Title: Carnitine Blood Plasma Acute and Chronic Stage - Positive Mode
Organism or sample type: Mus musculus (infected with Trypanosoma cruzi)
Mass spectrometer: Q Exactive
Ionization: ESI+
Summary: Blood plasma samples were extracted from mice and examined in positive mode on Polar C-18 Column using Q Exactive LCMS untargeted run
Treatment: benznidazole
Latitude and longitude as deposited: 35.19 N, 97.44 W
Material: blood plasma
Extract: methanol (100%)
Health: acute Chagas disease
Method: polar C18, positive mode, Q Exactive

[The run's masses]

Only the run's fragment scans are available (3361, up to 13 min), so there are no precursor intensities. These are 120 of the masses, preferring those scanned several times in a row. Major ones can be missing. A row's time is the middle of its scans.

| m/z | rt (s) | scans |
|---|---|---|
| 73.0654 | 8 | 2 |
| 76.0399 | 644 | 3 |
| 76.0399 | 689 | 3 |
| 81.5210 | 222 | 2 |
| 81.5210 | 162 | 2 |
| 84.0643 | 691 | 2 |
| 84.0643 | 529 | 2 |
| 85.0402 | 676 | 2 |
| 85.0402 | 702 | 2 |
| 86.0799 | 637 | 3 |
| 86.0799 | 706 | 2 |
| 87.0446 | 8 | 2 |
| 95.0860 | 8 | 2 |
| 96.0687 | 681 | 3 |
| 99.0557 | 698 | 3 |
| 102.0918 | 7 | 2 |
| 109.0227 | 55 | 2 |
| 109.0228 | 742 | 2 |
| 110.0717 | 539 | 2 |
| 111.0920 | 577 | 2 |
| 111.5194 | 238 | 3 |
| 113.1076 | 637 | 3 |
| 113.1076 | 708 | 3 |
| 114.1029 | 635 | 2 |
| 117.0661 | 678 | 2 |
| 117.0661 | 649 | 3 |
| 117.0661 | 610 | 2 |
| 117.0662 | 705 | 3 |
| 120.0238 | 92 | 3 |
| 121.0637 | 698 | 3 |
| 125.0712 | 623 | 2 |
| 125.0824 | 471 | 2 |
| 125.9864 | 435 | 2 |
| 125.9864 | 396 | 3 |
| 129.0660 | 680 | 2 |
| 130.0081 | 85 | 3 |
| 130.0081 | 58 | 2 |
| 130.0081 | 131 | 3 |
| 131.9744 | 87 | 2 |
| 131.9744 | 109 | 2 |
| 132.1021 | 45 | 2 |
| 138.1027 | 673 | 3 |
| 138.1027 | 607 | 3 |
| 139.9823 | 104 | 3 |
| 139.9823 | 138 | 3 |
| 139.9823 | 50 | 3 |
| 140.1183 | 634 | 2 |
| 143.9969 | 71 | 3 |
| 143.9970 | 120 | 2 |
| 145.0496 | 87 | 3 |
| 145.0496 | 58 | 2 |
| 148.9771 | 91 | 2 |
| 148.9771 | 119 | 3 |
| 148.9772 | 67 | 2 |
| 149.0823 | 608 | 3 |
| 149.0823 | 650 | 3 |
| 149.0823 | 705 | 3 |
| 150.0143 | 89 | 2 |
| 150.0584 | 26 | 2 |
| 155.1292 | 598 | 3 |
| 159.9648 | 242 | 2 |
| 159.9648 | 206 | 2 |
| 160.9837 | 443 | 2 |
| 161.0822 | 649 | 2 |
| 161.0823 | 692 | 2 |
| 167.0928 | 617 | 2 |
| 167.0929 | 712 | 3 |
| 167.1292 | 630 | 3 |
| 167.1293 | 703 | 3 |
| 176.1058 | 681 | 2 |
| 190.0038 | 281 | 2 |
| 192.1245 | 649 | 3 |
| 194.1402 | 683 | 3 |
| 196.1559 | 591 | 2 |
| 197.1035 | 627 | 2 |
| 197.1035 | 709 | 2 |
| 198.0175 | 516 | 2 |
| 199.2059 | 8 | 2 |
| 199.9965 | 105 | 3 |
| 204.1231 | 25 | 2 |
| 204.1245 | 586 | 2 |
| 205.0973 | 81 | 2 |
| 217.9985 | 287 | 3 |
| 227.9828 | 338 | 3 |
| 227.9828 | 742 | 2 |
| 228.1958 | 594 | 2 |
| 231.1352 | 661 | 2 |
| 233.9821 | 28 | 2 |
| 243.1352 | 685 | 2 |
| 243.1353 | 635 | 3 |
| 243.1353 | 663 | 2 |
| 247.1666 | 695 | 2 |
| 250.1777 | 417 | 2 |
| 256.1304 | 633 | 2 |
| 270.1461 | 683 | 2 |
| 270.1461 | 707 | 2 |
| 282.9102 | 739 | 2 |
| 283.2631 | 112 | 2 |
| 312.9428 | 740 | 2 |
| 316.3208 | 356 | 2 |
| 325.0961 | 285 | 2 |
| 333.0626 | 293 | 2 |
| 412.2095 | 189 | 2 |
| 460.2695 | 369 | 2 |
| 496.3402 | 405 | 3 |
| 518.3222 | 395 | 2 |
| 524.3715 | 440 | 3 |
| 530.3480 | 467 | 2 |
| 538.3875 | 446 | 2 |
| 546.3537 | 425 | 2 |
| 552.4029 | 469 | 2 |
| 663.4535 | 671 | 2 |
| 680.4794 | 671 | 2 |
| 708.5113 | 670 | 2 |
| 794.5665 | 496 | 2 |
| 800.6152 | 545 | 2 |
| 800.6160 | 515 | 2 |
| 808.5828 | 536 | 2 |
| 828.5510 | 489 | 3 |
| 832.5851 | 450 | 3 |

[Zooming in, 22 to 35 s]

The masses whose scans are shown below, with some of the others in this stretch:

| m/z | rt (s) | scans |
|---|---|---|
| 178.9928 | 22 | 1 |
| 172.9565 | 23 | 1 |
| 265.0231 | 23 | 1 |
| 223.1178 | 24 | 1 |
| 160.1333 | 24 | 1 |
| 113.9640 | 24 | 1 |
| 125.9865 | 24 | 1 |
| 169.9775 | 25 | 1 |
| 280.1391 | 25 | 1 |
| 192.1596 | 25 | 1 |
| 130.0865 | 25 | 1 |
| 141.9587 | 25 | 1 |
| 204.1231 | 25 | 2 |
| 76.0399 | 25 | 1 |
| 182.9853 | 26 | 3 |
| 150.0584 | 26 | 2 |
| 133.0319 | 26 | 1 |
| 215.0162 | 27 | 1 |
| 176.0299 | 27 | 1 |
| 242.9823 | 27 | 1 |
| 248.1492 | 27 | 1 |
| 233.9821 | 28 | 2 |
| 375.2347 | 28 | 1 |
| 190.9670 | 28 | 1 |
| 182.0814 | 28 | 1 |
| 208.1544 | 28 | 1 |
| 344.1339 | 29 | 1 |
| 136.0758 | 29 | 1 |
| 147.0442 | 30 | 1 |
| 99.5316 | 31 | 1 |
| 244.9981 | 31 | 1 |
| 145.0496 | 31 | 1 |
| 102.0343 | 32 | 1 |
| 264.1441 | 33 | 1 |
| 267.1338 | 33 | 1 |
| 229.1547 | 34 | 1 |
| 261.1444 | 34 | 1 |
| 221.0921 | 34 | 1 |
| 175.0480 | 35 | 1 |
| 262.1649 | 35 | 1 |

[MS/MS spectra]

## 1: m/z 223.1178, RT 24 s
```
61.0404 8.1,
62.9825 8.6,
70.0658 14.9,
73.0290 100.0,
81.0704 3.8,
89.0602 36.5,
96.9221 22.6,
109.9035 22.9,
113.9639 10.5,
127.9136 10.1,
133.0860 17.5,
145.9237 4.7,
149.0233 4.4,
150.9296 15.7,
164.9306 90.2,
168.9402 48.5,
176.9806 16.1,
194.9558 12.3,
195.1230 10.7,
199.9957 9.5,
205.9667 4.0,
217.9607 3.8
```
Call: Neutral losses: CO to 195.1230. Small ions: 89.0602 C4H9O2+, 73.0290 C3H5O2+, 70.0658 C4H8N+. No formula scored well. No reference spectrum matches.

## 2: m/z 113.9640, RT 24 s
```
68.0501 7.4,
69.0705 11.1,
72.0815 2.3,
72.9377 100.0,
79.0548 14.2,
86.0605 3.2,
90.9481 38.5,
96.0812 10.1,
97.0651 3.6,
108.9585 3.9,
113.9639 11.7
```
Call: Likely iron adduct ion: FeC2H4NO+. Estimated probability 0.97.

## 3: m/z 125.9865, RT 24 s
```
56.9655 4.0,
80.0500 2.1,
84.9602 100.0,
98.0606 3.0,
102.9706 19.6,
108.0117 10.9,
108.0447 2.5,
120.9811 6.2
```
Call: Likely calcium adduct ion: CaC3H4NO2+. Estimated probability 0.65.

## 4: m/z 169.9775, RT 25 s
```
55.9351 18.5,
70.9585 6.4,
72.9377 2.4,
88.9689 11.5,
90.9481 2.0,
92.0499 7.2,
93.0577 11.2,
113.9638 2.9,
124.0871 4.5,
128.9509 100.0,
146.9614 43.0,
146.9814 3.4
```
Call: Reads as inorganic or metal-containing ion. Estimated probability 0.80.

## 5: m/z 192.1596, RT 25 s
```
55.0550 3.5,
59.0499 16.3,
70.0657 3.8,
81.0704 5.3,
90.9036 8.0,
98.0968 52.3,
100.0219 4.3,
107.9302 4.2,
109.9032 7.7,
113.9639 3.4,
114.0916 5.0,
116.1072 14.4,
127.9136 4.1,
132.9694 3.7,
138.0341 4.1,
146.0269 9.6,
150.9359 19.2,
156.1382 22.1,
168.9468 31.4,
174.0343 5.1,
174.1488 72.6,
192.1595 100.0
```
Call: Tentatively Triisopropanolamine, CC(O)CN(CC(C)O)CC(C)O (C9H21NO3, [M+H]+). Estimated probability 0.65. Class: Organonitrogen compounds.
Annotated peaks:
- 55.0550: C4H7+
- 59.0499: C3H7O+
- 70.0657: C4H8N+
- 81.0704: C6H9+
- 98.0968: C6H12N+
- 114.0916: C6H12NO+
- 116.1072: C6H14NO+ (C3H8O2 lost)
- 156.1382: C9H18NO+ (2 H2O lost)
- 174.1488: C9H20NO2+ (H2O lost)
- 192.1595: precursor
Ranked candidates for C9H21NO3 [M+H]+:
- Triisopropanolamine, CC(O)CN(CC(C)O)CC(C)O: 0.65
- 1-[2-hydroxypropan-2-yl(1-hydroxypropyl)amino]propan-1-ol, CCC(O)N(C(O)CC)C(C)(C)O: 0.03
- none of these: 0.32

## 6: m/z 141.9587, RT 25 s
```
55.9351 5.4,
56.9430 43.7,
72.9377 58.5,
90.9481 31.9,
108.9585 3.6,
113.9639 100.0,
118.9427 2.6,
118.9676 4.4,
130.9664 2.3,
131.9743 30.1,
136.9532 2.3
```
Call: Reads as inorganic or metal-containing ion. Estimated probability 0.80.

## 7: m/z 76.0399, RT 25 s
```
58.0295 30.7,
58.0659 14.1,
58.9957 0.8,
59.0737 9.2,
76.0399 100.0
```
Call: Best ion formula, uncertain: C2H6NO2+. Estimated probability 0.83.
Annotated peaks:
- 58.0295: C2H4NO+ (H2O lost)
- 76.0399: precursor
Ranked candidates for C2H5NO2 [M+H]+:
- Glycine, NCC(=O)O: 0.18
- 2-hydroxyacetamide, NC(=O)CO: 0.10
- 2-aminooxiran-2-ol, NC1(O)CO1: 0.05
- 3-aminooxiran-2-ol, NC1OC1O: 0.04
- Acetohydroxamic acid, CC(=O)NO: 0.04
- none of these: 0.59

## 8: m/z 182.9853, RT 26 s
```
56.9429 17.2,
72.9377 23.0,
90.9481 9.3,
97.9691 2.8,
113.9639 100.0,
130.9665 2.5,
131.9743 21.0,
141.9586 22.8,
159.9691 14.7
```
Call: Reads as inorganic or metal-containing ion. Estimated probability 0.80.

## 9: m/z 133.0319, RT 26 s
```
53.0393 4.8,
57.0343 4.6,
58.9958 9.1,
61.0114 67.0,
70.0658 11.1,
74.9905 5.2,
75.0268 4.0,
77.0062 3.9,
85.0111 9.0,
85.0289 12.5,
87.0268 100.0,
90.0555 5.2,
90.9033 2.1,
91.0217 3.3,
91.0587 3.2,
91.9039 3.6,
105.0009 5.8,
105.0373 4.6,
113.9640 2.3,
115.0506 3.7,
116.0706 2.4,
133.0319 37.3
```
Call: Neutral losses: CH2O2 to 87.0268, CH4S to 85.0289. Small ions: 85.0289 C4H5O2+. No formula scored well. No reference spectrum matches.

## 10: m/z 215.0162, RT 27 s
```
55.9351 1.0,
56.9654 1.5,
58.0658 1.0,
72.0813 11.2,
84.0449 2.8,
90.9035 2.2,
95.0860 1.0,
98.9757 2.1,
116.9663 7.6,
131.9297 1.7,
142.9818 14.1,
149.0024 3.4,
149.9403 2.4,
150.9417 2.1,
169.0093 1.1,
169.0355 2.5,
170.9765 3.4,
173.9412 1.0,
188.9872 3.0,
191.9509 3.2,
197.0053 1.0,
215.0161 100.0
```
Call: Best ion formula, uncertain: C6H8NaO7+. A better scan would help confirm this.

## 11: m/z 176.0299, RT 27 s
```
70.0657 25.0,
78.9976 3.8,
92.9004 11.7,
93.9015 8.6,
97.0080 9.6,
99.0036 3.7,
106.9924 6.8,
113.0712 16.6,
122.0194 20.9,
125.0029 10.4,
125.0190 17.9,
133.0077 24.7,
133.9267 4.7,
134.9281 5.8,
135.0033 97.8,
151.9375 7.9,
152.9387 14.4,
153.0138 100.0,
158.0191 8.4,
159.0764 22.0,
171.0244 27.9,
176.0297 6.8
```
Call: No formula scored well. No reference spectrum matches.

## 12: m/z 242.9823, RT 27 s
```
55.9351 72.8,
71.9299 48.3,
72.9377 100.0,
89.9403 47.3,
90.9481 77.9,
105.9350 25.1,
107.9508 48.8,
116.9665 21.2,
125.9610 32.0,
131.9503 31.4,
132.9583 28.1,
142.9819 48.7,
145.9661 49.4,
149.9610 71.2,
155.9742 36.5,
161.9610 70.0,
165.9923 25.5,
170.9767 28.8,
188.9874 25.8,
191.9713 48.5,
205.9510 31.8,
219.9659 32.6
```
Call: Reads as inorganic or metal-containing ion. Estimated probability 0.80.

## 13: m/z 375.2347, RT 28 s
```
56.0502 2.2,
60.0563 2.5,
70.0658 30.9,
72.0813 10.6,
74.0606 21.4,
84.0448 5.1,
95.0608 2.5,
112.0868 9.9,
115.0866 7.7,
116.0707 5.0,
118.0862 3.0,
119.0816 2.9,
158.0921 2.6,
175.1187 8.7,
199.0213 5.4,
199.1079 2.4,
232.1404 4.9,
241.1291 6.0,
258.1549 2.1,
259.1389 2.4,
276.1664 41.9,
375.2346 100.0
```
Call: Tentatively Thr-Arg-Val, CC(C)C(NC(=O)C(CCCN=C(N)N)NC(=O)C(N)C(C)O)C(=O)O or a related isomer (C15H30N6O5, [M+H]+). Estimated probability 0.51. Class: Polypeptides.
Annotated peaks:
- 56.0502: C3H6N+
- 70.0658: C4H8N+
- 72.0813: C4H10N+
- 74.0606: C3H8NO+
- 84.0448: C4H6NO+
- 95.0608: C5H7N2+
- 112.0868: C5H10N3+
- 115.0866: C5H11N2O+
- 116.0707: C5H10NO2+
- 118.0862: C5H12NO2+
- 119.0816: C4H11N2O2+
- 158.0921: C6H12N3O2+
- 175.1187: C6H15N4O2+
- 199.1079: C9H15N2O3+
- 232.1404: C8H18N5O3+
- 241.1291: C10H17N4O3+
- 276.1664: C10H22N5O4+ (C5H9NO lost)
- 375.2346: precursor
Ranked candidates for C15H30N6O5 [M+H]+:
- Thr-Arg-Val, CC(C)C(NC(=O)C(CCCN=C(N)N)NC(=O)C(N)C(C)O)C(=O)O: 0.40
- none of these: 0.60

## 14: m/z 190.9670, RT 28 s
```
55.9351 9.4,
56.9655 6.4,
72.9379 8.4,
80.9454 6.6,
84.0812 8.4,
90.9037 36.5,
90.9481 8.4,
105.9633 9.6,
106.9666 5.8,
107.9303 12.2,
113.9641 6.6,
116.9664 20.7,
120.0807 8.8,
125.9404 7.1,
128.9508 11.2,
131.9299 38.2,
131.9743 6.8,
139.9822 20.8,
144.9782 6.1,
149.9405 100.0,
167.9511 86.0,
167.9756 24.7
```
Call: Reads as inorganic or metal-containing ion. Estimated probability 0.80.

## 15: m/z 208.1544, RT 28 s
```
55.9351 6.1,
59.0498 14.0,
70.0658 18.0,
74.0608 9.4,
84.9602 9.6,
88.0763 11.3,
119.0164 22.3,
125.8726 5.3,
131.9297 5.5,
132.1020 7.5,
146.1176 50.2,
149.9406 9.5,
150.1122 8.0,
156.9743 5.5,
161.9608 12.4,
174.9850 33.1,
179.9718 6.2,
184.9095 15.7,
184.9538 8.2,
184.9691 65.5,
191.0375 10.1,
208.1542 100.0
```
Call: The ion is C9H22NO4+. A better scan would help confirm this.

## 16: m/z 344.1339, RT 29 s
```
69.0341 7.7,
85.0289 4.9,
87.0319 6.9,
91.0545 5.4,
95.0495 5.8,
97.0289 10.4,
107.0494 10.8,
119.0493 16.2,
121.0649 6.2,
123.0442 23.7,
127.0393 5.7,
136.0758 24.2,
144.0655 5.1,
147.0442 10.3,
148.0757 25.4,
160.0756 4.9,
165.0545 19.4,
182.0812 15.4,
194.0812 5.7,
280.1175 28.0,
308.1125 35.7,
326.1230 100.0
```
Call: Ion C15H22NO8+, likely [M+H]+ of C15H21NO8; structure open. Estimated probability 0.99. Class: Carboxylic acids and derivatives.
Annotated peaks:
- 69.0341: C4H5O+
- 85.0289: C4H5O2+
- 91.0545: C7H7+
- 95.0495: C6H7O+
- 97.0289: C5H5O2+
- 107.0494: C7H7O+
- 119.0493: C8H7O+
- 121.0649: C8H9O+
- 123.0442: C7H7O2+
- 127.0393: C6H7O3+
- 136.0758: C8H10NO+
- 144.0655: C6H10NO3+
- 147.0442: C9H7O2+
- 148.0757: C9H10NO+
- 160.0756: C10H10NO+
- 165.0545: C9H9O3+
- 182.0812: C9H12NO3+
- 194.0812: C10H12NO3+
- 280.1175: C14H18NO5+ (CH2O2 + H2O lost)
- 308.1125: C15H18NO6+ (2 H2O lost)
- 326.1230: C15H20NO7+ (H2O lost)
Ranked candidates for C15H21NO8 [M+H]+:
- N-(1-deoxy-fructopyranos-1-yl)-tyrosine betaine, O=C(O)C(Cc1ccc(O)cc1)NCC1(O)OCC(O)C(O)C1O: 0.18
- N-Fructosyl tyrosine, O=C(O)C(Cc1ccc(O)cc1)NCC1(O)OC(CO)C(O)C1O: 0.17
- O=C(O)C(Cc1ccc(O)cc1)NCC(=O)C(O)C(O)C(O)CO: 0.03
- none of these: 0.62

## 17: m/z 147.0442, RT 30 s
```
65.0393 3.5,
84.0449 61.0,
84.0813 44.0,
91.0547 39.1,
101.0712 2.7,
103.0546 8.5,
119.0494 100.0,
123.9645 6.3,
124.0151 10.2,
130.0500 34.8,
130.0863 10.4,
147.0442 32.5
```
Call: Neutral losses: CO to 119.0494. Small ions: 103.0546 C8H7+, 91.0547 C7H7+, 84.0813 C5H10N+, 84.0449 C4H6NO+. No formula scored well. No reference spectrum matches.

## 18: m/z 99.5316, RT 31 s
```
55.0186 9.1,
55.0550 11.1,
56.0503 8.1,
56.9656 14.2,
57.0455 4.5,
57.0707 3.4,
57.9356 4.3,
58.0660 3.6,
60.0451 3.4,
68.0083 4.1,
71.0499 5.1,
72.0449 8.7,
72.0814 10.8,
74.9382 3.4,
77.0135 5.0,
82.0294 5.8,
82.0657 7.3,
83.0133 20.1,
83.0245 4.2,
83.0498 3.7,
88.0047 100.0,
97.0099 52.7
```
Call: No formula scored well. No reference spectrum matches.

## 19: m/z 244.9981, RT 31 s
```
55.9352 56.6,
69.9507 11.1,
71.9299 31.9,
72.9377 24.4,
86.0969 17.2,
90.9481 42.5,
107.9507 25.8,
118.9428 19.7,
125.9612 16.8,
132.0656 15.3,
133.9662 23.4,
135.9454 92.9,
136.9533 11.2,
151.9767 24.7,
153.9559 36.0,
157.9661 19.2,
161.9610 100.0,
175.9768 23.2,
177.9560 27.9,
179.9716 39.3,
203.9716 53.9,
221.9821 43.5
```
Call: Reads as inorganic or metal-containing ion. Estimated probability 0.80.

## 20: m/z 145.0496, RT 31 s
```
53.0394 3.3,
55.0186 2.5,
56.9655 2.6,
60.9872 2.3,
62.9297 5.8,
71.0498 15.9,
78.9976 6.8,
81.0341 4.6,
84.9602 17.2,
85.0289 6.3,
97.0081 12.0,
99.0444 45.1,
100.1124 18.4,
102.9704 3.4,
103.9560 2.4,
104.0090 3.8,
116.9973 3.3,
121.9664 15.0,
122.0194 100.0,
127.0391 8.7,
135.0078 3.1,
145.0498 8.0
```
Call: The ion is C6H9O4+. May be an in-source fragment. Much of the strong signal is not assigned to this ion.

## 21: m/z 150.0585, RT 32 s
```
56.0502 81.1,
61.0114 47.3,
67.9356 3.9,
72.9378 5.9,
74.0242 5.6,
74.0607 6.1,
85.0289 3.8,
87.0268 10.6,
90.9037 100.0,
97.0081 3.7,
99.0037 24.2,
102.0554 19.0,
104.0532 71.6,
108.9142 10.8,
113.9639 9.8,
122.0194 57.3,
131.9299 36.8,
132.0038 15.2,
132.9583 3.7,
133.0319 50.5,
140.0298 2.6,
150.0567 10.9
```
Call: [M+H]+ of C5H11NO2S, probably Methionine, CSCCC(N)C(=O)O. Estimated probability 0.87. Class: Carboxylic acids and derivatives.
Annotated peaks:
- 56.0502: C3H6N+ (C2H6O2S lost)
- 61.0114: C2H5S+ (C3H7NO2 lost)
- 74.0242: C2H4NO2+ (C3H8S lost)
- 74.0607: C3H8NO+ (C2H4OS lost)
- 87.0268: C4H7S+ (CH5NO2 lost)
- 102.0554: C4H8NO2+ (CH4S lost)
- 104.0532: C4H10NS+ (CH2O2 lost)
- 133.0319: C5H9O2S+ (NH3 lost)
Ranked candidates for C5H11NO2S [M+H]+:
- Methionine, CSCCC(N)C(=O)O: 0.87
- none of these: 0.13

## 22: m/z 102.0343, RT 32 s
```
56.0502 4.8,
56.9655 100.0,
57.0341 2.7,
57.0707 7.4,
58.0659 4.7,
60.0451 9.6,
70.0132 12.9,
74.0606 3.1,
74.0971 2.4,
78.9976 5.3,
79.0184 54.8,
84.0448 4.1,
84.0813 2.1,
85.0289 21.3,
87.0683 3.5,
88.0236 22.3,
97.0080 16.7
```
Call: No formula scored well. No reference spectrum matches.

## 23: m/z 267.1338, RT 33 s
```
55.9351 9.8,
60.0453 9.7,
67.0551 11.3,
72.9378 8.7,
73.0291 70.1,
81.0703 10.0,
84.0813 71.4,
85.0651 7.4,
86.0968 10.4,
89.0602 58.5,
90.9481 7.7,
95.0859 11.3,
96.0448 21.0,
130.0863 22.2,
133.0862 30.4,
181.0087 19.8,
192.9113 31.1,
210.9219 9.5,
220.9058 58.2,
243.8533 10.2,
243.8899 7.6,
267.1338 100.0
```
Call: Ion C13H19N2O4+, likely [M]+ of C13H19N2O4; structure open. A better scan would help confirm this. Estimated probability 0.81.
Annotated peaks:
- 60.0453: C2H6NO+
- 67.0551: C5H7+
- 73.0291: C3H5O2+
- 81.0703: C6H9+
- 84.0813: C5H10N+
- 85.0651: C5H9O+
- 86.0968: C5H12N+
- 89.0602: C4H9O2+
- 95.0859: C7H11+
- 96.0448: C5H6NO+
- 130.0863: C6H12NO2+
- 133.0862: C6H13O3+
- 267.1338: precursor
Ranked candidates for C13H19N2O4 [M]+:
- CC(=O)NC(CCCC[n+]1cccc(O)c1)C(=O)O (in silico): 0.16
- none of these: 0.84

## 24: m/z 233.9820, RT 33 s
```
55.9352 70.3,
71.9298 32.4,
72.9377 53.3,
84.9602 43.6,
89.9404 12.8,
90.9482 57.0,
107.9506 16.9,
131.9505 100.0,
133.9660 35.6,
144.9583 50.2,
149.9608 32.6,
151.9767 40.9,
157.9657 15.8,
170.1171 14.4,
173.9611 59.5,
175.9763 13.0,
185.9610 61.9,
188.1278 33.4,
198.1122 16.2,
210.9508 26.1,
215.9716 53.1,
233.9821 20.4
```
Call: Reads as inorganic or metal-containing ion. Estimated probability 0.80.

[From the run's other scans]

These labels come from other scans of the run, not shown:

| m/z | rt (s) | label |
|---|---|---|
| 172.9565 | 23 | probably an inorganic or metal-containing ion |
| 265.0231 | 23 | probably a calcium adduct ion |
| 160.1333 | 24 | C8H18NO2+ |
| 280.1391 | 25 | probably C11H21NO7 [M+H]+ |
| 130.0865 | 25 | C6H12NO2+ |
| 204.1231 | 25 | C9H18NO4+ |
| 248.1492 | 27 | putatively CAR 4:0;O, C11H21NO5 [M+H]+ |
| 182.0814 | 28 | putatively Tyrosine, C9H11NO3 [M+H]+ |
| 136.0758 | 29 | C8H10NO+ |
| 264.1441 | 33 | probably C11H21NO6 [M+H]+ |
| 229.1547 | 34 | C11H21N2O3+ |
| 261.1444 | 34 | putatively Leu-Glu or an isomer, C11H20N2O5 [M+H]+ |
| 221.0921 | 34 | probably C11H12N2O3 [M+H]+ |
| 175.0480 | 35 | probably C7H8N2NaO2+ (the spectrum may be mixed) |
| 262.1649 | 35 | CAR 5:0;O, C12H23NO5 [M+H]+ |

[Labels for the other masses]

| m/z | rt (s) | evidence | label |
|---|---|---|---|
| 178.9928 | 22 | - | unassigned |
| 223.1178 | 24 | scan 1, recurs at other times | unassigned (perhaps background, or a peak's tail) |
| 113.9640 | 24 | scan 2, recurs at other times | probably an iron adduct ion (perhaps background, or a peak's tail) |
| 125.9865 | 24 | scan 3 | probably a calcium adduct ion |
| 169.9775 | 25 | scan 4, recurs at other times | probably an inorganic or metal-containing ion (perhaps background, or a peak's tail) |
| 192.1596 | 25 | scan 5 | tentatively Triisopropanolamine, C9H21NO3 [M+H]+, usually a lab contaminant |
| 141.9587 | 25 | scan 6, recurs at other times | probably an inorganic or metal-containing ion (perhaps background, or a peak's tail) |
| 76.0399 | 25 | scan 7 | tentatively C2H6NO2+ |
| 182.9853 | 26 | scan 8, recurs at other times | probably an inorganic or metal-containing ion (perhaps background, or a peak's tail) |
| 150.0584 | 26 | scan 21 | likely Methionine, C5H11NO2S [M+H]+ |
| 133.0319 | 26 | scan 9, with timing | probably [M+H-NH3]+ of the molecule that gives 150.0584 (likely Methionine) |
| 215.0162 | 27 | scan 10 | tentatively C6H8NaO7+ |
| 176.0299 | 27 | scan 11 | unassigned |
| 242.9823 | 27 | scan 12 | probably an inorganic or metal-containing ion |
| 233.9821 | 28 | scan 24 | probably an inorganic or metal-containing ion |
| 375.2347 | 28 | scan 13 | tentatively Thr-Arg-Val or an isomer, C15H30N6O5 [M+H]+ |
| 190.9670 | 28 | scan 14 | probably an inorganic or metal-containing ion |
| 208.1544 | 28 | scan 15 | probably C9H22NO4+ |
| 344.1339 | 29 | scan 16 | probably C15H21NO8 [M+H]+ |
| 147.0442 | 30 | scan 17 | unassigned |
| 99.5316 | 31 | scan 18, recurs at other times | unassigned (perhaps background, or a peak's tail) |
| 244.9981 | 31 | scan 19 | probably an inorganic or metal-containing ion |
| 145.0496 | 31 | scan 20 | probably C6H9O4+ (the spectrum may be mixed) |
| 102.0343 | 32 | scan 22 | unassigned |
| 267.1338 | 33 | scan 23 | probably C13H19N2O4 [M]+ |

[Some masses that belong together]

- At 26 s, 2 masses probably come from one molecule, likely Methionine (C5H11NO2S): 150.0584 [M+H]+ and 133.0319 [M+H-NH3]+.